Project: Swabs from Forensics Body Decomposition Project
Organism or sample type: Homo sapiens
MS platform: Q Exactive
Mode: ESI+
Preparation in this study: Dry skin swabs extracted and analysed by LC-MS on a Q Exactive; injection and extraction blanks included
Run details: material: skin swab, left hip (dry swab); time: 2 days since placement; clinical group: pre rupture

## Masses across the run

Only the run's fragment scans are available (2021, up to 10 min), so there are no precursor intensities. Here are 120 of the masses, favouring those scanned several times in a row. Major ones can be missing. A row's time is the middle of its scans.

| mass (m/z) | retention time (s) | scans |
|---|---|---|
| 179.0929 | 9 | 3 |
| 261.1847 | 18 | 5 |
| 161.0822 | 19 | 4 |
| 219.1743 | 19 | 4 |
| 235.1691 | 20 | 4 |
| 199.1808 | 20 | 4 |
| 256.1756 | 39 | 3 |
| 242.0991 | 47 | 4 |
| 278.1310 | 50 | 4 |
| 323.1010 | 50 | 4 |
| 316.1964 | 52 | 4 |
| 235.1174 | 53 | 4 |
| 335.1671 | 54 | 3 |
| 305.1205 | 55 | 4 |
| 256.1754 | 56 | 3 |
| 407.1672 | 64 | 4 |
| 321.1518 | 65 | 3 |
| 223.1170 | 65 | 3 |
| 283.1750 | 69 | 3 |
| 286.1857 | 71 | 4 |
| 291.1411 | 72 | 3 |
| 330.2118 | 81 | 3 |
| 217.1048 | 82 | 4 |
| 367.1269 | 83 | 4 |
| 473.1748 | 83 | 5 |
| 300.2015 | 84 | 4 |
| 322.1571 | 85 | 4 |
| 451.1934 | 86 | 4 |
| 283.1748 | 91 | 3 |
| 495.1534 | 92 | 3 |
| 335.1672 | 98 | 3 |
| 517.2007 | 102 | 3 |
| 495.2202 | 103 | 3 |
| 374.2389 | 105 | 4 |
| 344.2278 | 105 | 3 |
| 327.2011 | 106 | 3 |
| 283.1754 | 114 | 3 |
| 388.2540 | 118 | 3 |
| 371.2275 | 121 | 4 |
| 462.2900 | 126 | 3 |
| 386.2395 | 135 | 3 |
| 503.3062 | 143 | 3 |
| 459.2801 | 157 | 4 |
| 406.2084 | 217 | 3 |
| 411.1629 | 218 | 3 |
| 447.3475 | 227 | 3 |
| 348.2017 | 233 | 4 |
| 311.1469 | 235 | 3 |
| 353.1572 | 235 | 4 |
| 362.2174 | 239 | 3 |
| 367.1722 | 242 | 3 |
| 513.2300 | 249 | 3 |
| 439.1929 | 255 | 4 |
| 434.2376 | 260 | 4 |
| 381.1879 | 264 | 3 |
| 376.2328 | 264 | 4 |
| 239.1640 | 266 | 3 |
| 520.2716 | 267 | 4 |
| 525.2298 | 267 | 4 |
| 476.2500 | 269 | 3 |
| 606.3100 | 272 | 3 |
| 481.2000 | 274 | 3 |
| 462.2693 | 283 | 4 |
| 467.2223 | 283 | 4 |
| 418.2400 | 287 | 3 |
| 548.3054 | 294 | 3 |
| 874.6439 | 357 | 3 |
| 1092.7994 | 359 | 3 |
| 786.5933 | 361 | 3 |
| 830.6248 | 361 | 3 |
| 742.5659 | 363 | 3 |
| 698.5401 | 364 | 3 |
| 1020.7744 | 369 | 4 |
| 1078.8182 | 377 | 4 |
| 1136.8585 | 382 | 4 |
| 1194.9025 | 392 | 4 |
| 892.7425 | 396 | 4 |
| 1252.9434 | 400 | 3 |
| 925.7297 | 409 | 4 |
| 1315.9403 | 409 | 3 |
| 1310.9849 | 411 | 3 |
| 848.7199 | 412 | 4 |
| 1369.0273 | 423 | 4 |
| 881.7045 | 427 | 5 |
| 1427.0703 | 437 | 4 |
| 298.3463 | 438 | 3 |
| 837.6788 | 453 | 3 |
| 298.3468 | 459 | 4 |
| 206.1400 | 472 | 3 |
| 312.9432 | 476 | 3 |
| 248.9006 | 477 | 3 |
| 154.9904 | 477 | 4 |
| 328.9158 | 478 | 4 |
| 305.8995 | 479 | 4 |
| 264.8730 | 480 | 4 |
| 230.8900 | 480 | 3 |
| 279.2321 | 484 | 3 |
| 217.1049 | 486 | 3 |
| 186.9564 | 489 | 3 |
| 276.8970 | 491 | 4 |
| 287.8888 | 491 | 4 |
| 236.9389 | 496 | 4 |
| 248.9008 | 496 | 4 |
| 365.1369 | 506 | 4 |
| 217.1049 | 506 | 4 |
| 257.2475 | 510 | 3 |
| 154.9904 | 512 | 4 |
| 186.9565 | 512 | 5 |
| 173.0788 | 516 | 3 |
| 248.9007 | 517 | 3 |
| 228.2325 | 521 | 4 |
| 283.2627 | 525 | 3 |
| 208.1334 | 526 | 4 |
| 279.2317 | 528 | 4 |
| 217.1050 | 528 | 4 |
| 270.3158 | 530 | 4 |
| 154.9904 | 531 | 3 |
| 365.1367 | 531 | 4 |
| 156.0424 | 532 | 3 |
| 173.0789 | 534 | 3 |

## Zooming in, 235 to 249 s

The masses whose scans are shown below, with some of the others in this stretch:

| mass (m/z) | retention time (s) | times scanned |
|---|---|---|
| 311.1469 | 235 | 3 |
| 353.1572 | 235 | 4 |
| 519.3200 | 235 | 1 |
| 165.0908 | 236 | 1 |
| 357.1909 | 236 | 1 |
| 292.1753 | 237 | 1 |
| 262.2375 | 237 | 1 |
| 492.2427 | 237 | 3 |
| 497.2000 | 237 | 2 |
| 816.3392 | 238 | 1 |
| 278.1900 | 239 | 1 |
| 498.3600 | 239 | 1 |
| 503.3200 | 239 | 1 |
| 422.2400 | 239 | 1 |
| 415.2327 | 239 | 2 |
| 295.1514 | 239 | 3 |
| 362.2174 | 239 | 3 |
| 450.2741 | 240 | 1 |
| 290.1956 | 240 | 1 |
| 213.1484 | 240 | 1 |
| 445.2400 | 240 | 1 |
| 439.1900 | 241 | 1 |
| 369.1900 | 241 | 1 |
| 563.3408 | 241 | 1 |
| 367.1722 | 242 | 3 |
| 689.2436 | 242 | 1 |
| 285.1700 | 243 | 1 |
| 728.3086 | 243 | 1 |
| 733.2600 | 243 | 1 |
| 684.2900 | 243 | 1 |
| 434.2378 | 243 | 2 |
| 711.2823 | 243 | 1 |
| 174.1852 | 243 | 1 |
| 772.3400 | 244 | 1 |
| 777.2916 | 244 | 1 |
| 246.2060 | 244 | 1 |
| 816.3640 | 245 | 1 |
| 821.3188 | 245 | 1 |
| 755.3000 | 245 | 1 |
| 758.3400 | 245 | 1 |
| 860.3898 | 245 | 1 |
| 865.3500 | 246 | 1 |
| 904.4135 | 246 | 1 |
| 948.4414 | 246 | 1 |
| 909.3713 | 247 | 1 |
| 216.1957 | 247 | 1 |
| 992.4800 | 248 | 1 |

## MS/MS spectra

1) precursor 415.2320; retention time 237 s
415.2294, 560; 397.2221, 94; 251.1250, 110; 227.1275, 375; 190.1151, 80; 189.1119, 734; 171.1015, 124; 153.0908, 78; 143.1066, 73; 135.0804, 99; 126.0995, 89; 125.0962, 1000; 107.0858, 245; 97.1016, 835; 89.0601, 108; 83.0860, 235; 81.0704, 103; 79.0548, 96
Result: Tentative formulas, best first: C21H35O8+, score 0.82; C19H36NaO8+, score 0.09. Under C21H35O8+: peaks explained: 397.2221 C21H33O7+, 227.1275 C12H19O4+, 189.1119 C9H17O4+, 171.1015 C9H15O3+, 153.0908 C9H13O2+, 143.1066 C8H15O2+, 135.0804 C9H11O+, 125.0962 C8H13O+, 107.0858 C8H11+, 97.1016 C7H13+, 89.0601 C4H9O2+, 83.0860 C6H11+, 81.0704 C6H9+, 79.0548 C6H7+. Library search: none.

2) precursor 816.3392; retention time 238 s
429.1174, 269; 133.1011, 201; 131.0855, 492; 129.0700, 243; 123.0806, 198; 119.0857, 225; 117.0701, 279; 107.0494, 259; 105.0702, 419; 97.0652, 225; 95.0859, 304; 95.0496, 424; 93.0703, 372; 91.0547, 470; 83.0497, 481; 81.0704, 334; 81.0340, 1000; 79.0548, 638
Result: Small ions: 131.0855 C10H11+, 129.0700 C10H9+, 119.0857 C9H11+, 117.0701 C9H9+, 105.0702 C8H9+, 95.0859 C7H11+, 93.0703 C7H9+, 91.0547 C7H7+, 81.0704 C6H9+, 81.0340 C5H5O+, 79.0548 C6H7+. Commonly read as 91.0547 (benzyl or tropylium), though other structures fit. No confident formula. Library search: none.

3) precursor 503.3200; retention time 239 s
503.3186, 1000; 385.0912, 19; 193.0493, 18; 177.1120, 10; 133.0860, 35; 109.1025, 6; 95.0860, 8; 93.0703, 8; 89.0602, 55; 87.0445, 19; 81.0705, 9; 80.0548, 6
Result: Best ion formula, uncertain: C24H48NaO9+. This ion alone may not settle the call. (p = 0.66).
Fragment ions:
  81.0705: C6H9+
  87.0445: C4H7O2+
  89.0602: C4H9O2+
  93.0703: C7H9+
  95.0860: C7H11+
  109.1025: C8H13+
  193.0493: C10H9O4+
  503.3186: precursor

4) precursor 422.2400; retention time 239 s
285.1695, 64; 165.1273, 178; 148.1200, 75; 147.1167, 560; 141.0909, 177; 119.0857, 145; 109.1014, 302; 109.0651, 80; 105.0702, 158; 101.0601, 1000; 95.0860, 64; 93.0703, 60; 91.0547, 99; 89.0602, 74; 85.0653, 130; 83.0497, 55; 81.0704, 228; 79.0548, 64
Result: Likely formula C19H32O9 ([M+NH4]+, ion C19H36NO9+). A better scan would help confirm this. (p = 0.81).
Fragment ions:
  79.0548: C6H7+
  81.0704: C6H9+
  83.0497: C5H7O+
  85.0653: C5H9O+
  89.0602: C4H9O2+
  91.0547: C7H7+
  93.0703: C7H9+
  95.0860: C7H11+
  101.0601: C5H9O2+
  105.0702: C8H9+
  109.0651: C7H9O+
  109.1014: C8H13+
  119.0857: C9H11+
  141.0909: C8H13O2+
  147.1167: C11H15+
  165.1273: C11H17O+
  285.1695: C15H25O5+

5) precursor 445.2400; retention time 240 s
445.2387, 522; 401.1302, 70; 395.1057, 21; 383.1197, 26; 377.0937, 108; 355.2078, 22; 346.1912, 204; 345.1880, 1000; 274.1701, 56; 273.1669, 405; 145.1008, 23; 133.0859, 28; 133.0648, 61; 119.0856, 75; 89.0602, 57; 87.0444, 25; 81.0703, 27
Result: Small ions: 119.0856 C9H11+, 89.0602 C4H9O2+. Tentative formulas, best first: C26H37O4S+, score 0.30. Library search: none.

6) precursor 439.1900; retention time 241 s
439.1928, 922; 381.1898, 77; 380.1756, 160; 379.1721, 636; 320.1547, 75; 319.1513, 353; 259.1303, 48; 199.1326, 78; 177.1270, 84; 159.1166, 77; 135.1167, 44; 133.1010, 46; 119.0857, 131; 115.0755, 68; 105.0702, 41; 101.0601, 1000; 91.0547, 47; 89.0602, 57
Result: Small ions: 159.1166 C12H15+, 119.0857 C9H11+, 89.0602 C4H9O2+. No confident formula. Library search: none.

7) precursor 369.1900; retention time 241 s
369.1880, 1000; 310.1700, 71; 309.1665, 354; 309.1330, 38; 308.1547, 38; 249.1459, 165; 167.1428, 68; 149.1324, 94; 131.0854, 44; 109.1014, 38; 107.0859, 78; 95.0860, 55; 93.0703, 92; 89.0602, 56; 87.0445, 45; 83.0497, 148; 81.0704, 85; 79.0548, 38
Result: Likely formula C17H30O7 ([M+Na]+, ion C17H30NaO7+). A better scan would help confirm this. (p = 0.72).
Fragment ions:
  79.0548: C6H7+
  81.0704: C6H9+
  83.0497: C5H7O+
  87.0445: C4H7O2+
  89.0602: C4H9O2+
  93.0703: C7H9+
  95.0860: C7H11+
  107.0859: C8H11+
  109.1014: C8H13+
  131.0854: C10H11+
  149.1324: C11H17+
  167.1428: C11H19O+
  249.1459: C13H22NaO3+
  309.1330: C14H22NaO6+ (C3H8O lost)
  309.1665: C15H26NaO5+ (C2H4O2 lost)
  369.1880: precursor

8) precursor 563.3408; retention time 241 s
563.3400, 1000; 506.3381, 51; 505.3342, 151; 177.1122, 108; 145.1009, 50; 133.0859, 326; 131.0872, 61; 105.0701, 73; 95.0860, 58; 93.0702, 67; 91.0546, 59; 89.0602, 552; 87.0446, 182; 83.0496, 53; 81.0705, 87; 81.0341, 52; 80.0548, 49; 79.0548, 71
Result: Small ions: 145.1009 C11H13+, 105.0701 C8H9+, 95.0860 C7H11+, 93.0702 C7H9+, 91.0546 C7H7+, 89.0602 C4H9O2+, 87.0446 C4H7O2+, 81.0705 C6H9+, 81.0341 C5H5O+, 79.0548 C6H7+. Commonly read as 89.0602 (polyethylene glycol unit), though other structures fit. No confident formula. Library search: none.

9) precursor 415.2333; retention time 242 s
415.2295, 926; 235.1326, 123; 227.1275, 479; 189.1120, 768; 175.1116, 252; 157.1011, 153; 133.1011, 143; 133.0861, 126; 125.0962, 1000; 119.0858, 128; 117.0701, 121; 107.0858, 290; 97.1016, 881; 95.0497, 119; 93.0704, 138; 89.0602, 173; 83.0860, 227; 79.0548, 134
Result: Tentative formulas, best first: C21H35O8+, score 0.70. The first would be C21H34O8 as [M+H]+. Under C21H35O8+: peaks explained: 235.1326 C14H19O3+, 227.1275 C12H19O4+, 189.1120 C9H17O4+, 175.1116 C12H15O+, 157.1011 C12H13+, 125.0962 C8H13O+, 119.0858 C9H11+, 117.0701 C9H9+, 107.0858 C8H11+, 97.1016 C7H13+, 95.0497 C6H7O+, 93.0704 C7H9+, 89.0602 C4H9O2+, 83.0860 C6H11+, 79.0548 C6H7+. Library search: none.

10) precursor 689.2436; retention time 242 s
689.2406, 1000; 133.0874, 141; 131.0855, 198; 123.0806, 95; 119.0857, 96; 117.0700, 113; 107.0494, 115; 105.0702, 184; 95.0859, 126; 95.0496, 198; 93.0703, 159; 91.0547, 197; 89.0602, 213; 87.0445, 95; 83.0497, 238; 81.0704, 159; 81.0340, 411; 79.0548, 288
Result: Small ions: 131.0855 C10H11+, 119.0857 C9H11+, 117.0700 C9H9+, 105.0702 C8H9+, 95.0859 C7H11+, 93.0703 C7H9+, 91.0547 C7H7+, 89.0602 C4H9O2+, 87.0445 C4H7O2+, 81.0704 C6H9+, 81.0340 C5H5O+, 79.0548 C6H7+. Commonly read as 91.0547 (benzyl or tropylium), 89.0602 (polyethylene glycol unit), though other structures fit. Tentative formulas, best first: C34H41O15+, score 0.45; C38H38N2NaO9+, score 0.17. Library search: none.

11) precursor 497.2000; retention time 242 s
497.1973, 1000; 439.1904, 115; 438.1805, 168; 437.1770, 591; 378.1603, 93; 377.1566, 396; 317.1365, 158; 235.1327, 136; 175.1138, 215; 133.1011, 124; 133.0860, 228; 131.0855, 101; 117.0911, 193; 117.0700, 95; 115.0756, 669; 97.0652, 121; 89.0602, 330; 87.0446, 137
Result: Best ion formula, uncertain: C22H34NaO11+. A better scan would help confirm this. (p = 0.60).
Fragment ions:
  87.0446: C4H7O2+
  89.0602: C4H9O2+
  97.0652: C6H9O+
  115.0756: C6H11O2+
  117.0700: C9H9+
  117.0911: C6H13O2+
  131.0855: C10H11+
  317.1365: C16H22NaO5+
  377.1566: C18H26NaO7+
  437.1770: C20H30NaO9+ (C2H4O2 lost)
  497.1973: precursor

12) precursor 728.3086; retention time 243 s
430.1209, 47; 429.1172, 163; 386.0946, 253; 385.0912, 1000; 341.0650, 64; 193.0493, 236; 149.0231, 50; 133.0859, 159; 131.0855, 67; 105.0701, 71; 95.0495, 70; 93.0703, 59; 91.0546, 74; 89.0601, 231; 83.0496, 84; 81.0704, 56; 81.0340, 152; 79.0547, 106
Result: Likely formula C34H46O16 ([M+NH4]+, ion C34H50NO16+). (p = 0.83).
Fragment ions:
  79.0547: C6H7+
  81.0340: C5H5O+
  81.0704: C6H9+
  83.0496: C5H7O+
  89.0601: C4H9O2+
  91.0546: C7H7+
  93.0703: C7H9+
  95.0495: C6H7O+
  105.0701: C8H9+
  131.0855: C10H11+
  149.0231: C8H5O3+
  193.0493: C10H9O4+
  341.0650: C18H13O7+
  385.0912: C20H17O8+
Ranked candidates for C34H46O16 [M+NH4]+:
  O=C(OCCOCCOCCOCCO)c1ccc(C(=O)OCCOC(=O)c2ccc(C(=O)OCCOCCOCCOCCO)cc2)cc1 (in silico) (0.10)
  O=C(OCCOCCOCCOCCO)c1cccc(C(=O)OCCOC(=O)c2cccc(C(=O)OCCOCCOCCOCCO)c2)c1 (in silico) (0.03)
  none of these (0.87)

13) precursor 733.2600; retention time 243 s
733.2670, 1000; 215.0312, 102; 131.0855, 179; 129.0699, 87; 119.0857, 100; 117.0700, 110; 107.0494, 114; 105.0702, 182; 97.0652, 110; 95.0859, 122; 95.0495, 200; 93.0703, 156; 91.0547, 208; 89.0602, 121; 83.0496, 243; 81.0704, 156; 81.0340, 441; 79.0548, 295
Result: Elutes with scan 12, and the two masses fit one molecule, C34H46O16, as [M+NH4]+ there and [M+Na]+ here. From this scan alone: Small ions: 131.0855 C10H11+, 129.0699 C10H9+, 119.0857 C9H11+, 117.0700 C9H9+, 105.0702 C8H9+, 95.0859 C7H11+, 93.0703 C7H9+, 91.0547 C7H7+, 89.0602 C4H9O2+, 81.0704 C6H9+, 79.0548 C6H7+. Commonly read as 91.0547 (benzyl or tropylium), 89.0602 (polyethylene glycol unit), though other structures fit. No confident formula. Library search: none.

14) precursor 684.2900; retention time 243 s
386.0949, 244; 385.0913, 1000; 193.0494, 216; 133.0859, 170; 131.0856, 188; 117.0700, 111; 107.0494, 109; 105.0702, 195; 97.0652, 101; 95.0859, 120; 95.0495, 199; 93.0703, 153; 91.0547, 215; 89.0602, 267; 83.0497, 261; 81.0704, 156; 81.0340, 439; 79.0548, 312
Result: Small ions: 131.0856 C10H11+, 117.0700 C9H9+, 105.0702 C8H9+, 95.0859 C7H11+, 93.0703 C7H9+, 91.0547 C7H7+, 89.0602 C4H9O2+, 81.0704 C6H9+, 81.0340 C5H5O+, 79.0548 C6H7+. Commonly read as 91.0547 (benzyl or tropylium), 89.0602 (polyethylene glycol unit), though other structures fit. No confident formula. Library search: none.

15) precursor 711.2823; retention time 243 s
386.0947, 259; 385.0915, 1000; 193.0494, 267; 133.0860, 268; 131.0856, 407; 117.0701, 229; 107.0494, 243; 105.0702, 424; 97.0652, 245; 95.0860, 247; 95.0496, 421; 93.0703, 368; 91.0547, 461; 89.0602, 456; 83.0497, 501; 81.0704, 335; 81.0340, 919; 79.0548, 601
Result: Elutes with scan 12, and together they fit one molecule, C34H46O16, as [M+NH4]+ there and [M+H]+ here. That would make the ion C34H47O16+.
Fragment ions:
  79.0548: C6H7+
  81.0340: C5H5O+
  81.0704: C6H9+
  83.0497: C5H7O+
  89.0602: C4H9O2+
  91.0547: C7H7+
  93.0703: C7H9+
  95.0496: C6H7O+
  95.0860: C7H11+
  97.0652: C6H9O+
  105.0702: C8H9+
  107.0494: C7H7O+
  117.0701: C9H9+
  131.0856: C10H11+
  193.0494: C10H9O4+
  385.0915: C20H17O8+

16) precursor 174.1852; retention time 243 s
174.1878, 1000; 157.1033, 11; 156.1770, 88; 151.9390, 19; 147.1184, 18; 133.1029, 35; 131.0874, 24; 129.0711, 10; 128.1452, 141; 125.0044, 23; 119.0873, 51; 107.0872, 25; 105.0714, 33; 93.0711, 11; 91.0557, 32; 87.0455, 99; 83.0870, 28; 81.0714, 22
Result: No confident formula. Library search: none.

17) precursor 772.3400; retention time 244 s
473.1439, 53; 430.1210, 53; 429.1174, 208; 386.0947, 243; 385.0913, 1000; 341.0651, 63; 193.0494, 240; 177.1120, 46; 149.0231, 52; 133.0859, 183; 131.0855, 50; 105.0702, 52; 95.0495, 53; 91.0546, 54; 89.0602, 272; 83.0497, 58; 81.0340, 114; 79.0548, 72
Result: Best ion formula, uncertain: C36H54NO17+. (p = 0.59).
Fragment ions:
  79.0548: C6H7+
  81.0340: C5H5O+
  83.0497: C5H7O+
  89.0602: C4H9O2+
  91.0546: C7H7+
  95.0495: C6H7O+
  105.0702: C8H9+
  131.0855: C10H11+
  149.0231: C8H5O3+
  193.0494: C10H9O4+
  341.0651: C18H13O7+
  385.0913: C20H17O8+
Ranked candidates for C36H50O17 [M+NH4]+:
  O=C(OCCOCCOCCOCCO)c1ccc(C(=O)OCCOCCOC(=O)c2ccc(C(=O)OCCOCCOCCOCCO)cc2)cc1 (in silico) (0.10)
  none of these (0.90)

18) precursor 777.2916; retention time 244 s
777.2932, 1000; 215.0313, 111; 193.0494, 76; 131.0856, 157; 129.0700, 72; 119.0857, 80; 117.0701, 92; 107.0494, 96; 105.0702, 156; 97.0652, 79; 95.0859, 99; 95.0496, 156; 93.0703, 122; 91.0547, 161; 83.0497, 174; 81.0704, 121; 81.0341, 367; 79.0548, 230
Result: Small ions: 131.0856 C10H11+, 129.0700 C10H9+, 119.0857 C9H11+, 117.0701 C9H9+, 105.0702 C8H9+, 95.0859 C7H11+, 93.0703 C7H9+, 91.0547 C7H7+, 81.0704 C6H9+, 81.0341 C5H5O+, 79.0548 C6H7+. Commonly read as 91.0547 (benzyl or tropylium), though other structures fit. No confident formula. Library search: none.

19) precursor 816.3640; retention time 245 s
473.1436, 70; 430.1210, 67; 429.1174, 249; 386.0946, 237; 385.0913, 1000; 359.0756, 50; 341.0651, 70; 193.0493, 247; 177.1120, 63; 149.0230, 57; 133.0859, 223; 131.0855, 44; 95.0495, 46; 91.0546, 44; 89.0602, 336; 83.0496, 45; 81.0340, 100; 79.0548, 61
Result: Likely formula C38H54O18 ([M+NH4]+, ion C38H58NO18+). (p = 0.77).
Fragment ions:
  79.0548: C6H7+
  81.0340: C5H5O+
  83.0496: C5H7O+
  89.0602: C4H9O2+
  91.0546: C7H7+
  95.0495: C6H7O+
  131.0855: C10H11+
  149.0230: C8H5O3+
  193.0493: C10H9O4+
  341.0651: C18H13O7+
  359.0756: C18H15O8+
  385.0913: C20H17O8+
  429.1174: C22H21O9+

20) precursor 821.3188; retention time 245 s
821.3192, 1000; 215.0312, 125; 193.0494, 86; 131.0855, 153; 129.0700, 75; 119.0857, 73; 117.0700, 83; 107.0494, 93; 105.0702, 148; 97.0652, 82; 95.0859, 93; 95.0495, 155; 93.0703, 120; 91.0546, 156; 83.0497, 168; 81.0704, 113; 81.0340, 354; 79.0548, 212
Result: Comes out with scan 19, and the two masses fit one molecule, C38H54O18, as [M+NH4]+ there and [M+Na]+ here. The ion is then C38H54NaO18+.
Fragment ions:
  79.0548: C6H7+
  81.0340: C5H5O+
  81.0704: C6H9+
  83.0497: C5H7O+
  91.0546: C7H7+
  93.0703: C7H9+
  95.0495: C6H7O+
  95.0859: C7H11+
  97.0652: C6H9O+
  105.0702: C8H9+
  107.0494: C7H7O+
  117.0700: C9H9+
  119.0857: C9H11+
  129.0700: C10H9+
  131.0855: C10H11+
  193.0494: C10H9O4+
  215.0312: C10H8NaO4+
  821.3192: precursor

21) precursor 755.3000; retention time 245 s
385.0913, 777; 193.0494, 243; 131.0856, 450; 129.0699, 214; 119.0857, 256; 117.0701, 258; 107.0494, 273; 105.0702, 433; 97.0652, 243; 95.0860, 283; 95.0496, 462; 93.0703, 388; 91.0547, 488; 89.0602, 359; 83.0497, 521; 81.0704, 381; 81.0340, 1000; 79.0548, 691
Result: Small ions: 131.0856 C10H11+, 129.0699 C10H9+, 119.0857 C9H11+, 117.0701 C9H9+, 105.0702 C8H9+, 95.0860 C7H11+, 93.0703 C7H9+, 91.0547 C7H7+, 89.0602 C4H9O2+, 81.0704 C6H9+, 81.0340 C5H5O+, 79.0548 C6H7+. Commonly read as 91.0547 (benzyl or tropylium), 89.0602 (polyethylene glycol unit), though other structures fit. Tentative formulas, best first: C32H51O20+, score 0.35. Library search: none.

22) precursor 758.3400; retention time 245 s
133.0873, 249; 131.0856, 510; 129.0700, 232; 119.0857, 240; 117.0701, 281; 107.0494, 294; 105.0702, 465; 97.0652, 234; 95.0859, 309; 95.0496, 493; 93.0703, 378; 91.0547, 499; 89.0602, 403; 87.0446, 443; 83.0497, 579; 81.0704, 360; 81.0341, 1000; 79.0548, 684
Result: Small ions: 131.0856 C10H11+, 129.0700 C10H9+, 119.0857 C9H11+, 117.0701 C9H9+, 105.0702 C8H9+, 95.0859 C7H11+, 93.0703 C7H9+, 91.0547 C7H7+, 89.0602 C4H9O2+, 87.0446 C4H7O2+, 83.0497 C5H7O+, 81.0704 C6H9+, 81.0341 C5H5O+, 79.0548 C6H7+. Commonly read as 91.0547 (benzyl or tropylium), 89.0602 (polyethylene glycol unit), though other structures fit. Tentative formulas, best first: C39H52NO14+, score 0.14; C32H56NO19+, score 0.11. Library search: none.

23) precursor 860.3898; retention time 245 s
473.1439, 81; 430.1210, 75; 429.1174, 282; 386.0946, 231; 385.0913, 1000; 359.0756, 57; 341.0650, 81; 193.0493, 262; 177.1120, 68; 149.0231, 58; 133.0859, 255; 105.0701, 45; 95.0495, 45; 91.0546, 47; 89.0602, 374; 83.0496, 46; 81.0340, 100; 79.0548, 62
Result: Likely formula C40H58O19 ([M+NH4]+, ion C40H62NO19+). (p = 0.80).
Fragment ions:
  79.0548: C6H7+
  81.0340: C5H5O+
  83.0496: C5H7O+
  89.0602: C4H9O2+
  91.0546: C7H7+
  95.0495: C6H7O+
  105.0701: C8H9+
  149.0231: C8H5O3+
  193.0493: C10H9O4+
  341.0650: C18H13O7+
  359.0756: C18H15O8+
  385.0913: C20H17O8+
  429.1174: C22H21O9+
  473.1439: C24H25O10+

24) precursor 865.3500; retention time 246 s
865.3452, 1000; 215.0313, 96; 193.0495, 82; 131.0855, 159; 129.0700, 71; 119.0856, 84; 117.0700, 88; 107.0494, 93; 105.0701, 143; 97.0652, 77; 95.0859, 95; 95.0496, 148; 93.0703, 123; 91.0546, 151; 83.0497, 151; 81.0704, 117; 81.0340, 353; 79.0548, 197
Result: Elutes with scan 23, and together they fit one molecule, C40H58O19, as [M+NH4]+ there and [M+Na]+ here. The ion is then C40H58NaO19+.
Fragment ions:
  79.0548: C6H7+
  81.0340: C5H5O+
  81.0704: C6H9+
  83.0497: C5H7O+
  91.0546: C7H7+
  93.0703: C7H9+
  95.0496: C6H7O+
  95.0859: C7H11+
  97.0652: C6H9O+
  105.0701: C8H9+
  107.0494: C7H7O+
  117.0700: C9H9+
  119.0856: C9H11+
  129.0700: C10H9+
  131.0855: C10H11+
  193.0495: C10H9O4+
  215.0313: C10H8NaO4+
  865.3452: precursor

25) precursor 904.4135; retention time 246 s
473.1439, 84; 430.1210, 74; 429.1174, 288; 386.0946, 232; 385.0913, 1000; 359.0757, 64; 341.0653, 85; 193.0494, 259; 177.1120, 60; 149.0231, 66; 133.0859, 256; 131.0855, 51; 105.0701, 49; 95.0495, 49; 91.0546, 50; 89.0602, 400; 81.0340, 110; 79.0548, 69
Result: Best ion formula, uncertain: C42H66NO20+. (p = 0.68).
Fragment ions:
  79.0548: C6H7+
  81.0340: C5H5O+
  89.0602: C4H9O2+
  91.0546: C7H7+
  95.0495: C6H7O+
  105.0701: C8H9+
  131.0855: C10H11+
  149.0231: C8H5O3+
  193.0494: C10H9O4+
  341.0653: C18H13O7+
  359.0757: C18H15O8+
  385.0913: C20H17O8+
  429.1174: C22H21O9+
  473.1439: C24H25O10+

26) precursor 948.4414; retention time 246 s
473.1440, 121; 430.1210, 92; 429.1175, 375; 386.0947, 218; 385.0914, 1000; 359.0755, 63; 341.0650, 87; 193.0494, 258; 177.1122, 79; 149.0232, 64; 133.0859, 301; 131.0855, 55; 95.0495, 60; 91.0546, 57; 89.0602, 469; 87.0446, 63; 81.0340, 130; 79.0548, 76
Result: Small ions: 131.0855 C10H11+, 91.0546 C7H7+, 89.0602 C4H9O2+, 87.0446 C4H7O2+, 81.0340 C5H5O+, 79.0548 C6H7+. Commonly read as 89.0602 (polyethylene glycol unit), though other structures fit. No confident formula. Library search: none.

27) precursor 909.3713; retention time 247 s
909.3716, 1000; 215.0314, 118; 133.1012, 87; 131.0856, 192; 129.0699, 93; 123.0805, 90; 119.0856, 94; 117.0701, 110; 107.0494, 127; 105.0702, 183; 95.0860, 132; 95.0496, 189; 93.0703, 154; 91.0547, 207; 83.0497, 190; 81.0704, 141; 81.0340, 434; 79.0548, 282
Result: Small ions: 131.0856 C10H11+, 129.0699 C10H9+, 119.0856 C9H11+, 117.0701 C9H9+, 105.0702 C8H9+, 95.0860 C7H11+, 93.0703 C7H9+, 91.0547 C7H7+, 81.0704 C6H9+, 81.0340 C5H5O+, 79.0548 C6H7+. Commonly read as 91.0547 (benzyl or tropylium), though other structures fit. No confident formula. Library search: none.

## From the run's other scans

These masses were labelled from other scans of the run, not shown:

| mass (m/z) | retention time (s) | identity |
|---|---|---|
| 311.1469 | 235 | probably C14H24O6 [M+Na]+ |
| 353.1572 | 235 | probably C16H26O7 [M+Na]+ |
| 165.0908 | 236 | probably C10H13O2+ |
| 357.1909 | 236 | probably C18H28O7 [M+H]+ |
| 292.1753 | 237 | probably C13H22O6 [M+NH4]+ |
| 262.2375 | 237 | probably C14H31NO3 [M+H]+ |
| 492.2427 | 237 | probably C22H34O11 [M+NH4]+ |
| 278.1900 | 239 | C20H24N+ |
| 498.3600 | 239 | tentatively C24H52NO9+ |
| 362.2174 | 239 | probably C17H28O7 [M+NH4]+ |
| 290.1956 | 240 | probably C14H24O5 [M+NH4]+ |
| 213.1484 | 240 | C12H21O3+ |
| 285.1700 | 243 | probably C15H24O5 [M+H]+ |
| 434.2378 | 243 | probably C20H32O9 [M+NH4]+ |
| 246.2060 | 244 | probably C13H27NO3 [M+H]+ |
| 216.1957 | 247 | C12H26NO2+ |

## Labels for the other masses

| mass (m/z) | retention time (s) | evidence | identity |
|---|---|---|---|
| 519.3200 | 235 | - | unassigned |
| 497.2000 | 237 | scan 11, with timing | probably [M+Na]+ of the molecule that gives 492.2427 (C22H34O11) |
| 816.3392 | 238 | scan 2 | unassigned |
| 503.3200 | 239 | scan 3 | tentatively C24H48NaO9+ |
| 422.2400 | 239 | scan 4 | probably C19H32O9 [M+NH4]+ |
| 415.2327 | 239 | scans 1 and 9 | unassigned |
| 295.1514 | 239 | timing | probably [M+Na]+ of the molecule that gives 290.1956 (C14H24O5) |
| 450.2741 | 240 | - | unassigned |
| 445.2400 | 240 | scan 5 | unassigned |
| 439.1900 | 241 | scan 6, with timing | probably [M+Na]+ of the molecule that gives 434.2378 (C20H32O9) |
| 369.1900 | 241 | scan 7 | probably C17H30O7 [M+Na]+ |
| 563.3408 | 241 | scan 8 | unassigned |
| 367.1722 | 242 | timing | probably [M+Na]+ of the molecule that gives 362.2174 (C17H28O7) |
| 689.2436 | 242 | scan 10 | unassigned |
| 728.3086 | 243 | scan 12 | probably C34H46O16 [M+NH4]+, in a PEG-type series, so probably a contaminant |
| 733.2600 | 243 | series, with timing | probably [M+Na]+ of the molecule that gives 728.3086 (C34H46O16), in a PEG-type series, so probably a contaminant |
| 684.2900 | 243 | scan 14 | unassigned |
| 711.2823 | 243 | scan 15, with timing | probably [M+H]+ of the molecule that gives 728.3086 (C34H46O16), in a PEG-type series, so probably a contaminant |
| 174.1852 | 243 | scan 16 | unassigned |
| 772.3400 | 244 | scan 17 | tentatively C36H54NO17+, in a PEG-type series, so probably a contaminant |
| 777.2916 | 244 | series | likely an ethoxylated polymer, in a series with steps of C2H4O |
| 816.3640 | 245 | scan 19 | probably C38H54O18 [M+NH4]+, in a PEG-type series, so probably a contaminant |
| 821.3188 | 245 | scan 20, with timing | probably [M+Na]+ of the molecule that gives 816.3640 (C38H54O18), in a PEG-type series, so probably a contaminant |
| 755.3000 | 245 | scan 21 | unassigned |
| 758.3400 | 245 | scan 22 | unassigned |
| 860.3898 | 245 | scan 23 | probably C40H58O19 [M+NH4]+, in a PEG-type series, so probably a contaminant |
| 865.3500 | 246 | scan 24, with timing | probably [M+Na]+ of the molecule that gives 860.3898 (C40H58O19), in a PEG-type series, so probably a contaminant |
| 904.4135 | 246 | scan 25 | tentatively C42H66NO20+, in a PEG-type series, so probably a contaminant |
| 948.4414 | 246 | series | likely an ethoxylated polymer, in a series with steps of C2H4O |
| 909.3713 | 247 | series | likely an ethoxylated polymer, in a series with steps of C2H4O |
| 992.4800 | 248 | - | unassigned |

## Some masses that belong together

- At 237 s, 2 masses probably come from one molecule, C22H34O11: 492.2427 [M+NH4]+ and 497.2000 [M+Na]+.
- At 239 s, 2 masses probably come from one molecule, C17H28O7: 362.2174 [M+NH4]+ and 367.1722 [M+Na]+.
- At 240 s, 2 masses probably come from one molecule, C14H24O5: 290.1956 [M+NH4]+ and 295.1514 [M+Na]+.
- At 243 s, 3 masses probably come from one molecule, C34H46O16, in a PEG-type series, so probably a contaminant: 728.3086 [M+NH4]+, 711.2823 [M+H]+ and 733.2600 [M+Na]+.
- At 243 s, 2 masses probably come from one molecule, C20H32O9: 434.2378 [M+NH4]+ and 439.1900 [M+Na]+.
- At 245 s, 2 masses probably come from one molecule, C38H54O18, in a PEG-type series, so probably a contaminant: 816.3640 [M+NH4]+ and 821.3188 [M+Na]+.
- At 245 s, 2 masses probably come from one molecule, C40H58O19, in a PEG-type series, so probably a contaminant: 860.3898 [M+NH4]+ and 865.3500 [M+Na]+.